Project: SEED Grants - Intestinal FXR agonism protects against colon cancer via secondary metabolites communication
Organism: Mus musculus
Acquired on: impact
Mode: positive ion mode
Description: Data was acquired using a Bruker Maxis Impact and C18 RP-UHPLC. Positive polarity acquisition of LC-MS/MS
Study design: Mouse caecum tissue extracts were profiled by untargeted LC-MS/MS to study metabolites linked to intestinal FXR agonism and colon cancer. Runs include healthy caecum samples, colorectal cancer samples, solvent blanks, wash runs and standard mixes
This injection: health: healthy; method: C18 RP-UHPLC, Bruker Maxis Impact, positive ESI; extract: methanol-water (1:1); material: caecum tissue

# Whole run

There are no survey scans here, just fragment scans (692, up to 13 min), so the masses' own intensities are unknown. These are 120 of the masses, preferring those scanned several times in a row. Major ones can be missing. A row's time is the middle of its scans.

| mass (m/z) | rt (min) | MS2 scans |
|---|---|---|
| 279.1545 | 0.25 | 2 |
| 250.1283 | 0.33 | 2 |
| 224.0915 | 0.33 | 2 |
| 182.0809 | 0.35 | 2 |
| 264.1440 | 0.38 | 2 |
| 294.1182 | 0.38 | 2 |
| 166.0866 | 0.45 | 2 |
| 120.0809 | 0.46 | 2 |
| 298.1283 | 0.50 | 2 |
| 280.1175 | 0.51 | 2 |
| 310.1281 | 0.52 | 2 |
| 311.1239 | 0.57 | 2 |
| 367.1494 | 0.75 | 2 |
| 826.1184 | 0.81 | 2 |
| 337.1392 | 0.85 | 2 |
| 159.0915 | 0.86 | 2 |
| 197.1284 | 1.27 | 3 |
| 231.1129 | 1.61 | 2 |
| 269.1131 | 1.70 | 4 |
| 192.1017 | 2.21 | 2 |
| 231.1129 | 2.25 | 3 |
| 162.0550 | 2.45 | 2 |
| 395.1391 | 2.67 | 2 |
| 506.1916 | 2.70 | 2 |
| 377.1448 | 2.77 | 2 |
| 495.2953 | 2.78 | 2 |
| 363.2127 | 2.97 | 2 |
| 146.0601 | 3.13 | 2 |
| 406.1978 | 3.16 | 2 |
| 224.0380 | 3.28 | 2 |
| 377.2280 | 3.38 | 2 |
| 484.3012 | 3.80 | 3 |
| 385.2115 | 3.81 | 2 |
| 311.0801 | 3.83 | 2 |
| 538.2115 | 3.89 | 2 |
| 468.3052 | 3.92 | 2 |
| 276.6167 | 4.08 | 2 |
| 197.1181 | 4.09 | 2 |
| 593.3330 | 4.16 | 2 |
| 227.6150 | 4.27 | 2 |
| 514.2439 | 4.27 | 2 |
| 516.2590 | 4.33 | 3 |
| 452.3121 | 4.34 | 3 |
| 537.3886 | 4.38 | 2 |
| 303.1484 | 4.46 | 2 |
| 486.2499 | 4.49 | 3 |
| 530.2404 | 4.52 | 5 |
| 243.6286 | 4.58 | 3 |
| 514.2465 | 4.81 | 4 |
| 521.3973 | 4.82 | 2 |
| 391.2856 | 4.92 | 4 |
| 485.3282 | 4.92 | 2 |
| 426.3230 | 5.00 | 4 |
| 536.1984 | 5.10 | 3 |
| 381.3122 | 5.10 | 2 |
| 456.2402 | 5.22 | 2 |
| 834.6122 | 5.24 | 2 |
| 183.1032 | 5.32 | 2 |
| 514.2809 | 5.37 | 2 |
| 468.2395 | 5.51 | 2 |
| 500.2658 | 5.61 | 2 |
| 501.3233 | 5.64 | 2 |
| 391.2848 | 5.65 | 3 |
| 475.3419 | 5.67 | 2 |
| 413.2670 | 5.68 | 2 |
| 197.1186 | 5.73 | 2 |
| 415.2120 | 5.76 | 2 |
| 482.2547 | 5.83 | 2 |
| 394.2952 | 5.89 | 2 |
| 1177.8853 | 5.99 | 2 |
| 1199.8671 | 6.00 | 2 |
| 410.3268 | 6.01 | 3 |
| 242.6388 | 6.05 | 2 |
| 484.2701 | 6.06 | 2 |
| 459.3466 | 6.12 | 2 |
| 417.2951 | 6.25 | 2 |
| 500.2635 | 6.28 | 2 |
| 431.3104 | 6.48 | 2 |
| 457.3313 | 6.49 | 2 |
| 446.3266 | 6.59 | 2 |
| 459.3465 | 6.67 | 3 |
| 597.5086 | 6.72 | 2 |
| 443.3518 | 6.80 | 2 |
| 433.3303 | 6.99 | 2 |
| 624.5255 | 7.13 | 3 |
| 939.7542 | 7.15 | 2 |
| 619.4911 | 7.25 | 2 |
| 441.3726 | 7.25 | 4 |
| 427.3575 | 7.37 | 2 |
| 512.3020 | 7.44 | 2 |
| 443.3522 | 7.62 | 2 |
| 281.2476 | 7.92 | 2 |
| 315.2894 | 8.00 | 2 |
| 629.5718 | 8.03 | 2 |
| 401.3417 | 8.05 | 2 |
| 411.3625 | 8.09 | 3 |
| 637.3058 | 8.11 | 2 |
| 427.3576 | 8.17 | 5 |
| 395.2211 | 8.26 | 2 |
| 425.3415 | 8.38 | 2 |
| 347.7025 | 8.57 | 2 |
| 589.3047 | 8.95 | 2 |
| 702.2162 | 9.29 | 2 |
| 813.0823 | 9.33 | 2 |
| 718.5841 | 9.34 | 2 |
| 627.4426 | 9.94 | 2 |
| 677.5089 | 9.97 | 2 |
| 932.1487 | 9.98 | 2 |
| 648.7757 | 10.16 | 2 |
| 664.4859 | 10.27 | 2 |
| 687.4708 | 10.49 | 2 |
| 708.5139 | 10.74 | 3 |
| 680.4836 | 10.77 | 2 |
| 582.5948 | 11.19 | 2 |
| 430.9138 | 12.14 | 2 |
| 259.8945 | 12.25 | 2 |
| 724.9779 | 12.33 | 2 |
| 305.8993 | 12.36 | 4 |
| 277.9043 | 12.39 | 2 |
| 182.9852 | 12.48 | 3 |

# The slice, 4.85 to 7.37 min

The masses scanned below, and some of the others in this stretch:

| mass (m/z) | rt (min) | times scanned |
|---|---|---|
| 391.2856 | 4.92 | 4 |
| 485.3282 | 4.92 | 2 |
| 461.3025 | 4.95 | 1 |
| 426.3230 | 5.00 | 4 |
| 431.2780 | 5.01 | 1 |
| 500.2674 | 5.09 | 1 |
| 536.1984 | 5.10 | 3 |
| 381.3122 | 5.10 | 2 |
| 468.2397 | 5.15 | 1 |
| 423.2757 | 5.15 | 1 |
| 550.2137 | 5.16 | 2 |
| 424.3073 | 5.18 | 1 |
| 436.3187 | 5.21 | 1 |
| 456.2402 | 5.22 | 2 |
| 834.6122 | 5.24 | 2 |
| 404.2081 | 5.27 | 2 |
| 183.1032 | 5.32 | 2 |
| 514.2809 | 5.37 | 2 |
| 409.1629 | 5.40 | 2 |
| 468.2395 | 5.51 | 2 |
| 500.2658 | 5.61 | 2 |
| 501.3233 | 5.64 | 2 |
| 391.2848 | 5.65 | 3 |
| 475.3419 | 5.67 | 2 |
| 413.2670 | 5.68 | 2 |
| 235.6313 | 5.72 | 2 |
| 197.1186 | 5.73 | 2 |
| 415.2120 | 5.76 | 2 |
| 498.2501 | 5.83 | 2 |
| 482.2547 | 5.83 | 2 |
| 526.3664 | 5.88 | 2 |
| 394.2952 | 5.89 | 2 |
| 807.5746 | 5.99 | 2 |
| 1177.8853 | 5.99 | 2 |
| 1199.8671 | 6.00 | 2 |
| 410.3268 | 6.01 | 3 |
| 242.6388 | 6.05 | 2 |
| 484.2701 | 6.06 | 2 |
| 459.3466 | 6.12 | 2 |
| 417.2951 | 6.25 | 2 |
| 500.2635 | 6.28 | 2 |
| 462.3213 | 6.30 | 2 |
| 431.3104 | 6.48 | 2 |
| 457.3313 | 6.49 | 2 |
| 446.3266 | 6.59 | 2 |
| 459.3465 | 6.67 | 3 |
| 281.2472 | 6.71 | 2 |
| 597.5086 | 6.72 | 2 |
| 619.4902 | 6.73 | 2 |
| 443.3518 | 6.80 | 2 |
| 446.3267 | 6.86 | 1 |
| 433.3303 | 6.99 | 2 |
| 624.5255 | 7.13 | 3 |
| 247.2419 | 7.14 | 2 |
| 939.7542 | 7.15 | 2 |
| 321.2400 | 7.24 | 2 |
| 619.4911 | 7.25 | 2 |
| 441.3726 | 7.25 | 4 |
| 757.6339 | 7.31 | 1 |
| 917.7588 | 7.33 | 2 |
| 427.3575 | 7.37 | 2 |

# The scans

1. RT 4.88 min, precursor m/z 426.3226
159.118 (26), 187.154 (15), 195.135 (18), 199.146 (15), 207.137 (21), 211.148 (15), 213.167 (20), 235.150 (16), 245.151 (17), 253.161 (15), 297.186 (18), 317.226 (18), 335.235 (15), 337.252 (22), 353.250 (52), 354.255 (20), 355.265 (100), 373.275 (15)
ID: Ion formula C24H44NO5+; adduct and structure open. Much of the strong signal is not assigned to this ion.

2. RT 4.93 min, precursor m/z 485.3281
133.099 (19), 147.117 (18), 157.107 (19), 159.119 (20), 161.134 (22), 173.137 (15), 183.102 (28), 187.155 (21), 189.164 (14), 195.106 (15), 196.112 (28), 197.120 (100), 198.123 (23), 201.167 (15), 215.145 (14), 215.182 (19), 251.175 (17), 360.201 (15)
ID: Tentative composition C30H45O5+. A better scan would help confirm this. Much of the strong signal is not assigned to this ion.

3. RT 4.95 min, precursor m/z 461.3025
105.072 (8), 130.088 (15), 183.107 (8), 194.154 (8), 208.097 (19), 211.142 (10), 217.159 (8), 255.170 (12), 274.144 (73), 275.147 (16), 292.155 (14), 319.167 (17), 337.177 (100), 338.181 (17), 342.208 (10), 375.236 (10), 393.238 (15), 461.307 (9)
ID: Tentative composition C26H41N2O5+. A better scan would help confirm this.
Peak formulas, by exact mass: 393.238: C21H33N2O5+ (loss of C5H8); 337.177: C17H25N2O5+ (loss of C9H16); 319.167: C17H23N2O4+ (loss of C9H18O); 292.155: C16H22NO4+ (loss of C10H19NO); 274.144: C16H20NO3+ (loss of C10H21NO2); 255.170: C13H23N2O3+; 217.159: C15H21O+; 208.097: C11H14NO3+; 194.154: C12H20NO+

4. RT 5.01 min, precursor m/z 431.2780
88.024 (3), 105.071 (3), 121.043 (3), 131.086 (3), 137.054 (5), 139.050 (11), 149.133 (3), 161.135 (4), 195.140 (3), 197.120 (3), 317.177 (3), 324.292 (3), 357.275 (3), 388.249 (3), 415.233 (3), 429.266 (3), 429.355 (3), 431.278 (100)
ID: Tentative composition C24H40NaO5+. A better scan would help confirm this.

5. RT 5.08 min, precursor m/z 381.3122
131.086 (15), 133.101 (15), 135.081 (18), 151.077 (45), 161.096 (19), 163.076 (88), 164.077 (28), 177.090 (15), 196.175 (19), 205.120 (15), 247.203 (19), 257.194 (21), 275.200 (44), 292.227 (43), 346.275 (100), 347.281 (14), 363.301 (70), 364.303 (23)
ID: Tentative composition C22H41N2O3+.
Peak formulas, by exact mass: 363.301: C22H39N2O2+ (loss of H2O); 346.275: C22H36NO2+ (loss of H2O + NH3); 292.227: C18H30NO2+ (loss of C4H11NO); 247.203: C12H27N2O3+ (loss of C10H14); 163.076: C10H11O2+; 161.096: C11H13O+; 135.081: C9H11O+; 133.101: C10H13+; 131.086: C10H11+

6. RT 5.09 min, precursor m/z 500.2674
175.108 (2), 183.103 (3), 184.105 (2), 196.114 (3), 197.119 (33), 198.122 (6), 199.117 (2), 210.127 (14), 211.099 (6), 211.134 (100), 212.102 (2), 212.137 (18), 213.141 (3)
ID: Tentative composition C28H38NO7+. A better scan would help confirm this.
Peak formulas, by exact mass: 211.134: C12H19O3+; 210.127: C15H16N+; 197.119: C14H15N+•

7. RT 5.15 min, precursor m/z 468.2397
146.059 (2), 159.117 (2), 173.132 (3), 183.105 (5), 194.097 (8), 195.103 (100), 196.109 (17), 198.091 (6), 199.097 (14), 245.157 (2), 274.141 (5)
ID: Formula candidates: C24H38NO6S+, score 0.10.

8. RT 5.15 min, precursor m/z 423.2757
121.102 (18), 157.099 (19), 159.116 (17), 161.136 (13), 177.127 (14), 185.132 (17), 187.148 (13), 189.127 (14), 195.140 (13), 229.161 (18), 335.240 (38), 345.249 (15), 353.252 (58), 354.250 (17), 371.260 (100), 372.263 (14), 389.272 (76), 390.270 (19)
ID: Ion formula C24H39O6+; adduct and structure open. A better scan would help confirm this.

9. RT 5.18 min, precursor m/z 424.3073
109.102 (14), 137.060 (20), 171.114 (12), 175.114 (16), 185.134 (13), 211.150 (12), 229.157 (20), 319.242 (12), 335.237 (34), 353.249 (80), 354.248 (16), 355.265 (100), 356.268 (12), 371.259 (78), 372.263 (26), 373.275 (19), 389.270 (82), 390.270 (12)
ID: Ion formula C24H42NO5+; adduct and structure open.
Peak formulas, by exact mass: 389.270: C24H37O4+ (loss of H2O + NH3); 371.259: C24H35O3+ (loss of 2 H2O + NH3); 353.249: C24H33O2+; 335.237: C24H31O+; 137.060: C8H9O2+; 109.102: C8H13+

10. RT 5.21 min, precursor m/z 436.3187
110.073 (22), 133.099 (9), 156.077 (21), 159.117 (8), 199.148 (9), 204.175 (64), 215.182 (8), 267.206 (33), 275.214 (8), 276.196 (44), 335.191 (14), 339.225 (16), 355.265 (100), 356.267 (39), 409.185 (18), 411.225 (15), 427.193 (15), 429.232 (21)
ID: Tentative composition C24H42N3O4+. A better scan would help confirm this.
Peak formulas, by exact mass: 276.196: C17H26NO2+ (loss of C7H16N2O2); 267.206: C15H27N2O2+ (loss of C9H15NO2); 204.175: C14H22N+; 199.148: C15H19+; 159.117: C12H15+; 156.077: C6H10N3O2+
Structure candidates for C24H41N3O4 [M+H]+, most likely first: CCCCCCCCCCC(=O)CCCCCCC(=O)NC(Cc1cnc[nH]1)C(=O)O (in silico) 8%; none of these 92%

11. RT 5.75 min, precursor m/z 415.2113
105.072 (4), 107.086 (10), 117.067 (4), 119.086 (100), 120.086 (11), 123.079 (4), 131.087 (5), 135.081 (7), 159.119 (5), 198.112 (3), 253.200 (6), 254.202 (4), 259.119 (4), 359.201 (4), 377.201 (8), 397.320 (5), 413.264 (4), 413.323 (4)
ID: Ion formula C24H31O6+; adduct and structure open.
Peak formulas, by exact mass: 135.081: C9H11O+; 119.086: C9H11+; 107.086: C8H11+

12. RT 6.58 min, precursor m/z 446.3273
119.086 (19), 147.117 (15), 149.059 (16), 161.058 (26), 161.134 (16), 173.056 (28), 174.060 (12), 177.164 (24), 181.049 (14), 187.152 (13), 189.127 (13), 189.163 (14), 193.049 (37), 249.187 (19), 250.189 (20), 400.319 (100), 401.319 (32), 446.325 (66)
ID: Ion formula C27H44NO4+; adduct and structure open.
Peak formulas, by exact mass: 446.325: precursor; 400.319: C26H42NO2+ (loss of CH2O2); 193.049: C10H9O4+; 189.163: C14H21+; 189.127: C13H17O+; 181.049: C9H9O4+; 177.164: C13H21+; 149.059: C9H9O2+; 147.117: C11H15+; 119.086: C9H11+
Structure candidates for C27H40O4 [M+NH4]+, most likely first: CC(=O)OC1CC2C3(C)CCCC(C)(C)C3CCC2(C)C2CC=C(C=O)C(C=O)C12C 11%; Salmahyrtisol A, CC(=O)OC1c2occc2C(O)CC2C1(C)CC1C3(C)CCCC(C)(C)C3CCC21C 4%; CC(C1CC=C(CO)C(=O)O1)C1CCC2C3CC=C4CC(O)CCC4(C)C3CCC12C 4%; none of these 81%

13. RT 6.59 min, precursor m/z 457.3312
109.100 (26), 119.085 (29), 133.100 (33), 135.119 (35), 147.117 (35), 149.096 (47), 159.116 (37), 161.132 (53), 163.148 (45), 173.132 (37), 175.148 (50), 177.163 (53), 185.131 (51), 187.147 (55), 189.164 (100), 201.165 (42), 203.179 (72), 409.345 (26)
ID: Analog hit: Maslinic acid | CC1(C)CCC2(C(=O)O)CCC3(C)C(=CCC4C5(C)CC(O)C(O)C(C)(C)C5CCC43C)C2C1 | [M+H]+ | delta -16.0313 | -CH4. So [M+H]+ of C29H44O4. Treat the relationship as a lead only.
Peak formulas, by exact mass: 203.179: C15H23+; 201.165: C15H21+; 189.164: C14H21+; 187.147: C14H19+; 185.131: C14H17+; 175.148: C13H19+; 173.132: C13H17+; 163.148: C12H19+; 161.132: C12H17+; 159.116: C12H15+; 147.117: C11H15+; 119.085: C9H11+; 109.100: C8H13+

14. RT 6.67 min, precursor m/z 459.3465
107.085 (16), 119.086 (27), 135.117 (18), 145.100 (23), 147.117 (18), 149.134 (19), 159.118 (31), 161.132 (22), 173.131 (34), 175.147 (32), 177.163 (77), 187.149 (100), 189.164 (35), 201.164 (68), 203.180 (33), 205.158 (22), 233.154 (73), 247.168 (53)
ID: C29H47O4+; most likely C29H46O4 as [M+H]+. No structure assigned. Likely class: Prenol lipids.
Peak formulas, by exact mass: 247.168: C16H23O2+; 233.154: C15H21O2+; 205.158: C14H21O+; 203.180: C15H23+; 201.164: C15H21+; 189.164: C14H21+; 187.149: C14H19+; 177.163: C13H21+; 161.132: C12H17+; 159.118: C12H15+; 147.117: C11H15+; 145.100: C11H13+; 135.117: C10H15+; 119.086: C9H11+; 107.085: C8H11+

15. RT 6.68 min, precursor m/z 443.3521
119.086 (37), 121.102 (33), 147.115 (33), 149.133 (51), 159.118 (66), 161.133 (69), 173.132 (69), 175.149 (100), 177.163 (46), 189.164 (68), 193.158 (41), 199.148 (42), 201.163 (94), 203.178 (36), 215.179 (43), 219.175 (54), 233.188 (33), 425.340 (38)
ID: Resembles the [M+H]+ spectrum of Soyaspongenol C (CC1(C)C=CC2(C)CCC3(C)C(=CCC4C5(C)CCC(O)C(C)(CO)C5CCC43C)C2C1, m/z 441.3727); the precursor differs by +O -CH2. Formula C29H46O3, [M+H]+. The link is tentative.
Peak formulas, by exact mass: 425.340: C29H45O2+ (loss of H2O); 219.175: C15H23O+; 215.179: C16H23+; 203.178: C15H23+; 201.163: C15H21+; 199.148: C15H19+; 193.158: C13H21O+; 189.164: C14H21+; 177.163: C13H21+; 175.149: C13H19+; 173.132: C13H17+; 161.133: C12H17+; 149.133: C11H17+; 121.102: C9H13+; 119.086: C9H11+

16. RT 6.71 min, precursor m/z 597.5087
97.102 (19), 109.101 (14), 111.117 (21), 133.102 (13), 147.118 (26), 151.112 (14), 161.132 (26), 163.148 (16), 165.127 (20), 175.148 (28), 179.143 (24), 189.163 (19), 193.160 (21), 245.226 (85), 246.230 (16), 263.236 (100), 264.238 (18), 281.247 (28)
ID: Ion formula C36H69O6+; adduct and structure open.
Peak formulas, by exact mass: 281.247: C18H33O2+; 263.236: C18H31O+; 245.226: C18H29+; 193.160: C13H21O+; 189.163: C14H21+; 179.143: C12H19O+; 175.148: C13H19+; 165.127: C11H17O+; 163.148: C12H19+; 161.132: C12H17+; 151.112: C10H15O+; 147.118: C11H15+; 133.102: C10H13+; 111.117: C8H15+; 109.101: C8H13+

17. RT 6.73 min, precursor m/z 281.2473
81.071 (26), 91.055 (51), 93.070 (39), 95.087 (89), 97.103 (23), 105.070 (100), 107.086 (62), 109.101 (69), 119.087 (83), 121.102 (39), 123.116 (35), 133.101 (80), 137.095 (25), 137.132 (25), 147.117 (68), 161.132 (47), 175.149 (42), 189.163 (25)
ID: Ion formula C18H33O2+; adduct and structure open. Likely class: Fatty Acyls.
Peak formulas, by exact mass: 147.117: C11H15+; 137.132: C10H17+ (loss of C8H16O2); 133.101: C10H13+; 123.116: C9H15+ (loss of C9H18O2); 121.102: C9H13+ (loss of C9H20O2); 109.101: C8H13+ (loss of C10H20O2); 107.086: C8H11+ (loss of C10H22O2); 105.070: C8H9+; 93.070: C7H9+ (loss of C11H24O2); 91.055: C7H7+

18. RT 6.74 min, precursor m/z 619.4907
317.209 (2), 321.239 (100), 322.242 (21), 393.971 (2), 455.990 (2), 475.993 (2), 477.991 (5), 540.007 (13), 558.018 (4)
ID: Ion formula C36H68NaO6+; adduct and structure open.
Peak formulas, by exact mass: 321.239: C18H34NaO3+

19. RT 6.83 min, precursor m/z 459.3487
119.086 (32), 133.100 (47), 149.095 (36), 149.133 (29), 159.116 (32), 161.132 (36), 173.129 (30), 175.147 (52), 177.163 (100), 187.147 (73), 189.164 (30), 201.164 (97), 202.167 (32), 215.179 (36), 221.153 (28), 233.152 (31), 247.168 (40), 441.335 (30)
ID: C29H47O4+; most likely C29H46O4 as [M+H]+. No structure assigned.
Peak formulas, by exact mass: 441.335: C29H45O3+ (loss of H2O); 247.168: C16H23O2+; 221.153: C14H21O2+; 215.179: C16H23+; 201.164: C15H21+; 189.164: C14H21+; 187.147: C14H19+; 177.163: C13H21+; 161.132: C12H17+; 159.116: C12H15+; 149.133: C11H17+; 119.086: C9H11+

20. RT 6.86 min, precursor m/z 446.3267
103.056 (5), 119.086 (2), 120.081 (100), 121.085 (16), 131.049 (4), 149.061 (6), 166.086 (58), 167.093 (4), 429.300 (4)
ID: Ion formula C27H44NO4+; adduct and structure open.
Peak formulas, by exact mass: 166.086: C9H12NO2+; 120.081: C8H10N+

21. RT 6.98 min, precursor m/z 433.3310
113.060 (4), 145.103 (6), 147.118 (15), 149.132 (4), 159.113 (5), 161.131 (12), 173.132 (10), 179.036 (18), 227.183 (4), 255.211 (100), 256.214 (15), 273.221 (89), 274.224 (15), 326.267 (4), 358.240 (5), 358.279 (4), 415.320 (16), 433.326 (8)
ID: C27H45O4+; most likely C27H44O4 as [M+H]+. No structure assigned.
Peak formulas, by exact mass: 433.326: precursor; 415.320: C27H43O3+ (loss of H2O); 273.221: C19H29O+ (loss of C8H16O3); 255.211: C19H27+ (loss of C8H18O4); 173.132: C13H17+; 113.060: C6H9O2+

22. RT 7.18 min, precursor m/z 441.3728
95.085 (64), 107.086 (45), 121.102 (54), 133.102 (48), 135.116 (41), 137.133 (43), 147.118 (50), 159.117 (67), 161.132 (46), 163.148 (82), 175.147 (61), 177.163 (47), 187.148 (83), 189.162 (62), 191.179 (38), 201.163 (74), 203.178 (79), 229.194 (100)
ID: Ion formula C30H49O2+; adduct and structure open.
Peak formulas, by exact mass: 229.194: C17H25+; 203.178: C15H23+; 201.163: C15H21+; 191.179: C14H23+; 187.148: C14H19+; 177.163: C13H21+; 163.148: C12H19+; 161.132: C12H17+; 159.117: C12H15+; 147.118: C11H15+; 137.133: C10H17+; 107.086: C8H11+; 95.085: C7H11+

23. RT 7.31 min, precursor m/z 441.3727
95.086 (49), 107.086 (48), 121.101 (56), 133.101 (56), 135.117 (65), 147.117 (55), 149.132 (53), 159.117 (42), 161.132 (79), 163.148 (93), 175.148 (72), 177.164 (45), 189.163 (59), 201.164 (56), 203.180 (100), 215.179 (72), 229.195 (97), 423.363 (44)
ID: Putatively Soyaspongenol C (C30H48O2, [M+H]+): C1CC2C(C)(CO)C(O)CCC2(C)C2CC=C3C4CC(C)(C)C=CC4(C)CCC3(C)C12C Regioisomers cannot be ruled out by MS2.
Peak formulas, by exact mass: 423.363: C30H47O+ (loss of H2O); 229.195: C17H25+; 215.179: C16H23+; 203.180: C15H23+; 201.164: C15H21+; 189.163: C14H21+; 177.164: C13H21+; 175.148: C13H19+; 163.148: C12H19+; 161.132: C12H17+; 159.117: C12H15+; 149.132: C11H17+; 147.117: C11H15+; 135.117: C10H15+; 133.101: C10H13+; 121.101: C9H13+; 107.086: C8H11+; 95.086: C7H11+

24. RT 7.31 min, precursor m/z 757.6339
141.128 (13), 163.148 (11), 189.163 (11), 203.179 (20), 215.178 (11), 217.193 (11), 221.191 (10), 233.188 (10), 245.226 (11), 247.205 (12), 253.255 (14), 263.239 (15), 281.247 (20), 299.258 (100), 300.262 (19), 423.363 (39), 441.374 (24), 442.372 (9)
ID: Ion formula C48H85O6+; adduct and structure open.
Peak formulas, by exact mass: 441.374: C30H49O2+; 423.363: C30H47O+; 299.258: C18H35O3+; 281.247: C18H33O2+; 247.205: C17H27O+; 245.226: C18H29+; 221.191: C15H25O+; 203.179: C15H23+; 189.163: C14H21+; 163.148: C12H19+; 141.128: C9H17O+

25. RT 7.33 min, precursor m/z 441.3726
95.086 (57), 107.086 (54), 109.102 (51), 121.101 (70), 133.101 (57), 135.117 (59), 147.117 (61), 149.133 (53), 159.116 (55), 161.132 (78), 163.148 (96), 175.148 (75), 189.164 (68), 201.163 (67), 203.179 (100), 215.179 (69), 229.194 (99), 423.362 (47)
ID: [M+H]+, C30H48O2, CC1(C)C=CC2(C)CCC3(C)C(=CCC4C5(C)CCC(O)C(C)(CO)C5CCC43C)C2C1, Soyaspongenol C [level 2] A positional isomer or stereoisomer could give the same spectrum.
Peak formulas, by exact mass: 423.362: C30H47O+ (loss of H2O); 229.194: C17H25+; 215.179: C16H23+; 203.179: C15H23+; 201.163: C15H21+; 189.164: C14H21+; 175.148: C13H19+; 163.148: C12H19+; 161.132: C12H17+; 159.116: C12H15+; 149.133: C11H17+; 147.117: C11H15+; 135.117: C10H15+; 133.101: C10H13+; 121.101: C9H13+; 109.102: C8H13+; 107.086: C8H11+; 95.086: C7H11+

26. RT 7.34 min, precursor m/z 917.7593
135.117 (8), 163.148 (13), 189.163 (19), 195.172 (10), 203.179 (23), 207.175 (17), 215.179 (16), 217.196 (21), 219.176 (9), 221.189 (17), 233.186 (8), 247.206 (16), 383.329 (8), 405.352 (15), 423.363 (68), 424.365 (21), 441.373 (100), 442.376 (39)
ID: Ion formula C60H101O6+; adduct and structure open.
Peak formulas, by exact mass: 441.373: C30H49O2+; 423.363: C30H47O+; 405.352: C30H45+; 383.329: C27H43O+; 247.206: C17H27O+; 221.189: C15H25O+; 219.176: C15H23O+; 217.196: C16H25+; 215.179: C16H23+; 207.175: C14H23O+; 203.179: C15H23+; 189.163: C14H21+; 163.148: C12H19+; 135.117: C10H15+

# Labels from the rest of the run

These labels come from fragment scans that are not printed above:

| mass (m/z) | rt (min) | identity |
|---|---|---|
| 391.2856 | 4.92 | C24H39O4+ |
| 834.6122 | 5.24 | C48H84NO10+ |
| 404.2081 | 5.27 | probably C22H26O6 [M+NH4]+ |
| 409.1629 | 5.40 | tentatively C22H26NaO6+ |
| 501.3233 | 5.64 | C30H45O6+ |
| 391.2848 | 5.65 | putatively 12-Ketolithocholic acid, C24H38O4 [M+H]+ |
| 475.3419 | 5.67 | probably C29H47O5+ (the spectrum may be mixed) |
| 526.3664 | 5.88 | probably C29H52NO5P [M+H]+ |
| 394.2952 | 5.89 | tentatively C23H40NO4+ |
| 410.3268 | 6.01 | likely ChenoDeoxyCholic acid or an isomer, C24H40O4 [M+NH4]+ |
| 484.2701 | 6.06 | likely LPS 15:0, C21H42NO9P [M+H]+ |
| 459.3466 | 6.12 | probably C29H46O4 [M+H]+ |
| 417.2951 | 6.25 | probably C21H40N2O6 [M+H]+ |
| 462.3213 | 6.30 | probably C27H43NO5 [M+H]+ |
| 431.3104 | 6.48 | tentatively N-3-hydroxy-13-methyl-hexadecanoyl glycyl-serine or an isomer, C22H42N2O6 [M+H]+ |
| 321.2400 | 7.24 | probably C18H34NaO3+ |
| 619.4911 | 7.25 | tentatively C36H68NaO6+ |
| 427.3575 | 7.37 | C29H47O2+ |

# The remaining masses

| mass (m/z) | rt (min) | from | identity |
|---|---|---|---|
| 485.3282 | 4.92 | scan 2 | tentatively C30H45O5+ (the spectrum may be mixed) |
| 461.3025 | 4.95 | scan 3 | tentatively C26H41N2O5+ |
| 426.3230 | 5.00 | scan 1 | probably C24H44NO5+ (the spectrum may be mixed) |
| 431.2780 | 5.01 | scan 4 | tentatively C24H40NaO5+ |
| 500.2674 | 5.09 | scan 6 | tentatively C28H38NO7+ |
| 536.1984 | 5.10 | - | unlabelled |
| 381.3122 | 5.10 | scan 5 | tentatively C22H41N2O3+ |
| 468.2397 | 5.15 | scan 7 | unlabelled |
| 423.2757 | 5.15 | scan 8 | probably C24H39O6+ |
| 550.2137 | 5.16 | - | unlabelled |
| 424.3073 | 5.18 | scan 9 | C24H42NO5+ |
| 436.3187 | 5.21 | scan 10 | tentatively C24H42N3O4+ |
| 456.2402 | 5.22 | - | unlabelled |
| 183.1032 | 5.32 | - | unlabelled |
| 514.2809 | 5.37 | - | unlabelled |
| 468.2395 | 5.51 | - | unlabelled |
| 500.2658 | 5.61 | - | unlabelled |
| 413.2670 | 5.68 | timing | probably [M+Na]+ of the molecule that gives 391.2848 (putatively 12-Ketolithocholic acid) |
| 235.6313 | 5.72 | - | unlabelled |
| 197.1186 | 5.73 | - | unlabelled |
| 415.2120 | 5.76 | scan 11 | C24H31O6+ |
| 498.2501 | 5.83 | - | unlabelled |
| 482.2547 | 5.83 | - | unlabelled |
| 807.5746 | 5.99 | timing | probably [2M+Na]+ of the molecule that gives 410.3268 (likely ChenoDeoxyCholic acid or an isomer) |
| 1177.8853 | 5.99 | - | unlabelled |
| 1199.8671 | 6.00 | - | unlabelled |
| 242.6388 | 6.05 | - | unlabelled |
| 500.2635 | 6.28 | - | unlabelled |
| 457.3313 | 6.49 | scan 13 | probably C29H44O4 [M+H]+ |
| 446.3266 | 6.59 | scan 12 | C27H44NO4+ |
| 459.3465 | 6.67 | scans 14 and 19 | probably C29H46O4 [M+H]+ |
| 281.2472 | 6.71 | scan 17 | C18H33O2+ |
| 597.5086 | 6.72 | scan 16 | C36H69O6+ |
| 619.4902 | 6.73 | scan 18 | C36H68NaO6+ |
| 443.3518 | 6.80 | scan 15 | probably C29H46O3 [M+H]+ |
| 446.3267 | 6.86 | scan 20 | C27H44NO4+ |
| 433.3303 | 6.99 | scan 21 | probably C27H44O4 [M+H]+ |
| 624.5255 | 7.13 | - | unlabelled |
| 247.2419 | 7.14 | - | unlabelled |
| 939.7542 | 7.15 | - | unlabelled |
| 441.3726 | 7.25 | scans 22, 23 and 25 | putatively Soyaspongenol C, C30H48O2 [M+H]+ |
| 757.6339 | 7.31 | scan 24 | C48H85O6+ |
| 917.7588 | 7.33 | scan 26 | C60H101O6+ |

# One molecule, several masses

- At 5.65 min, 2 masses probably come from one molecule, putatively 12-Ketolithocholic acid (C24H38O4): 391.2848 [M+H]+ and 413.2670 [M+Na]+.
- At 6.01 min, 2 masses probably come from one molecule, likely ChenoDeoxyCholic acid or an isomer (C24H40O4): 410.3268 [M+NH4]+ and 807.5746 [2M+Na]+.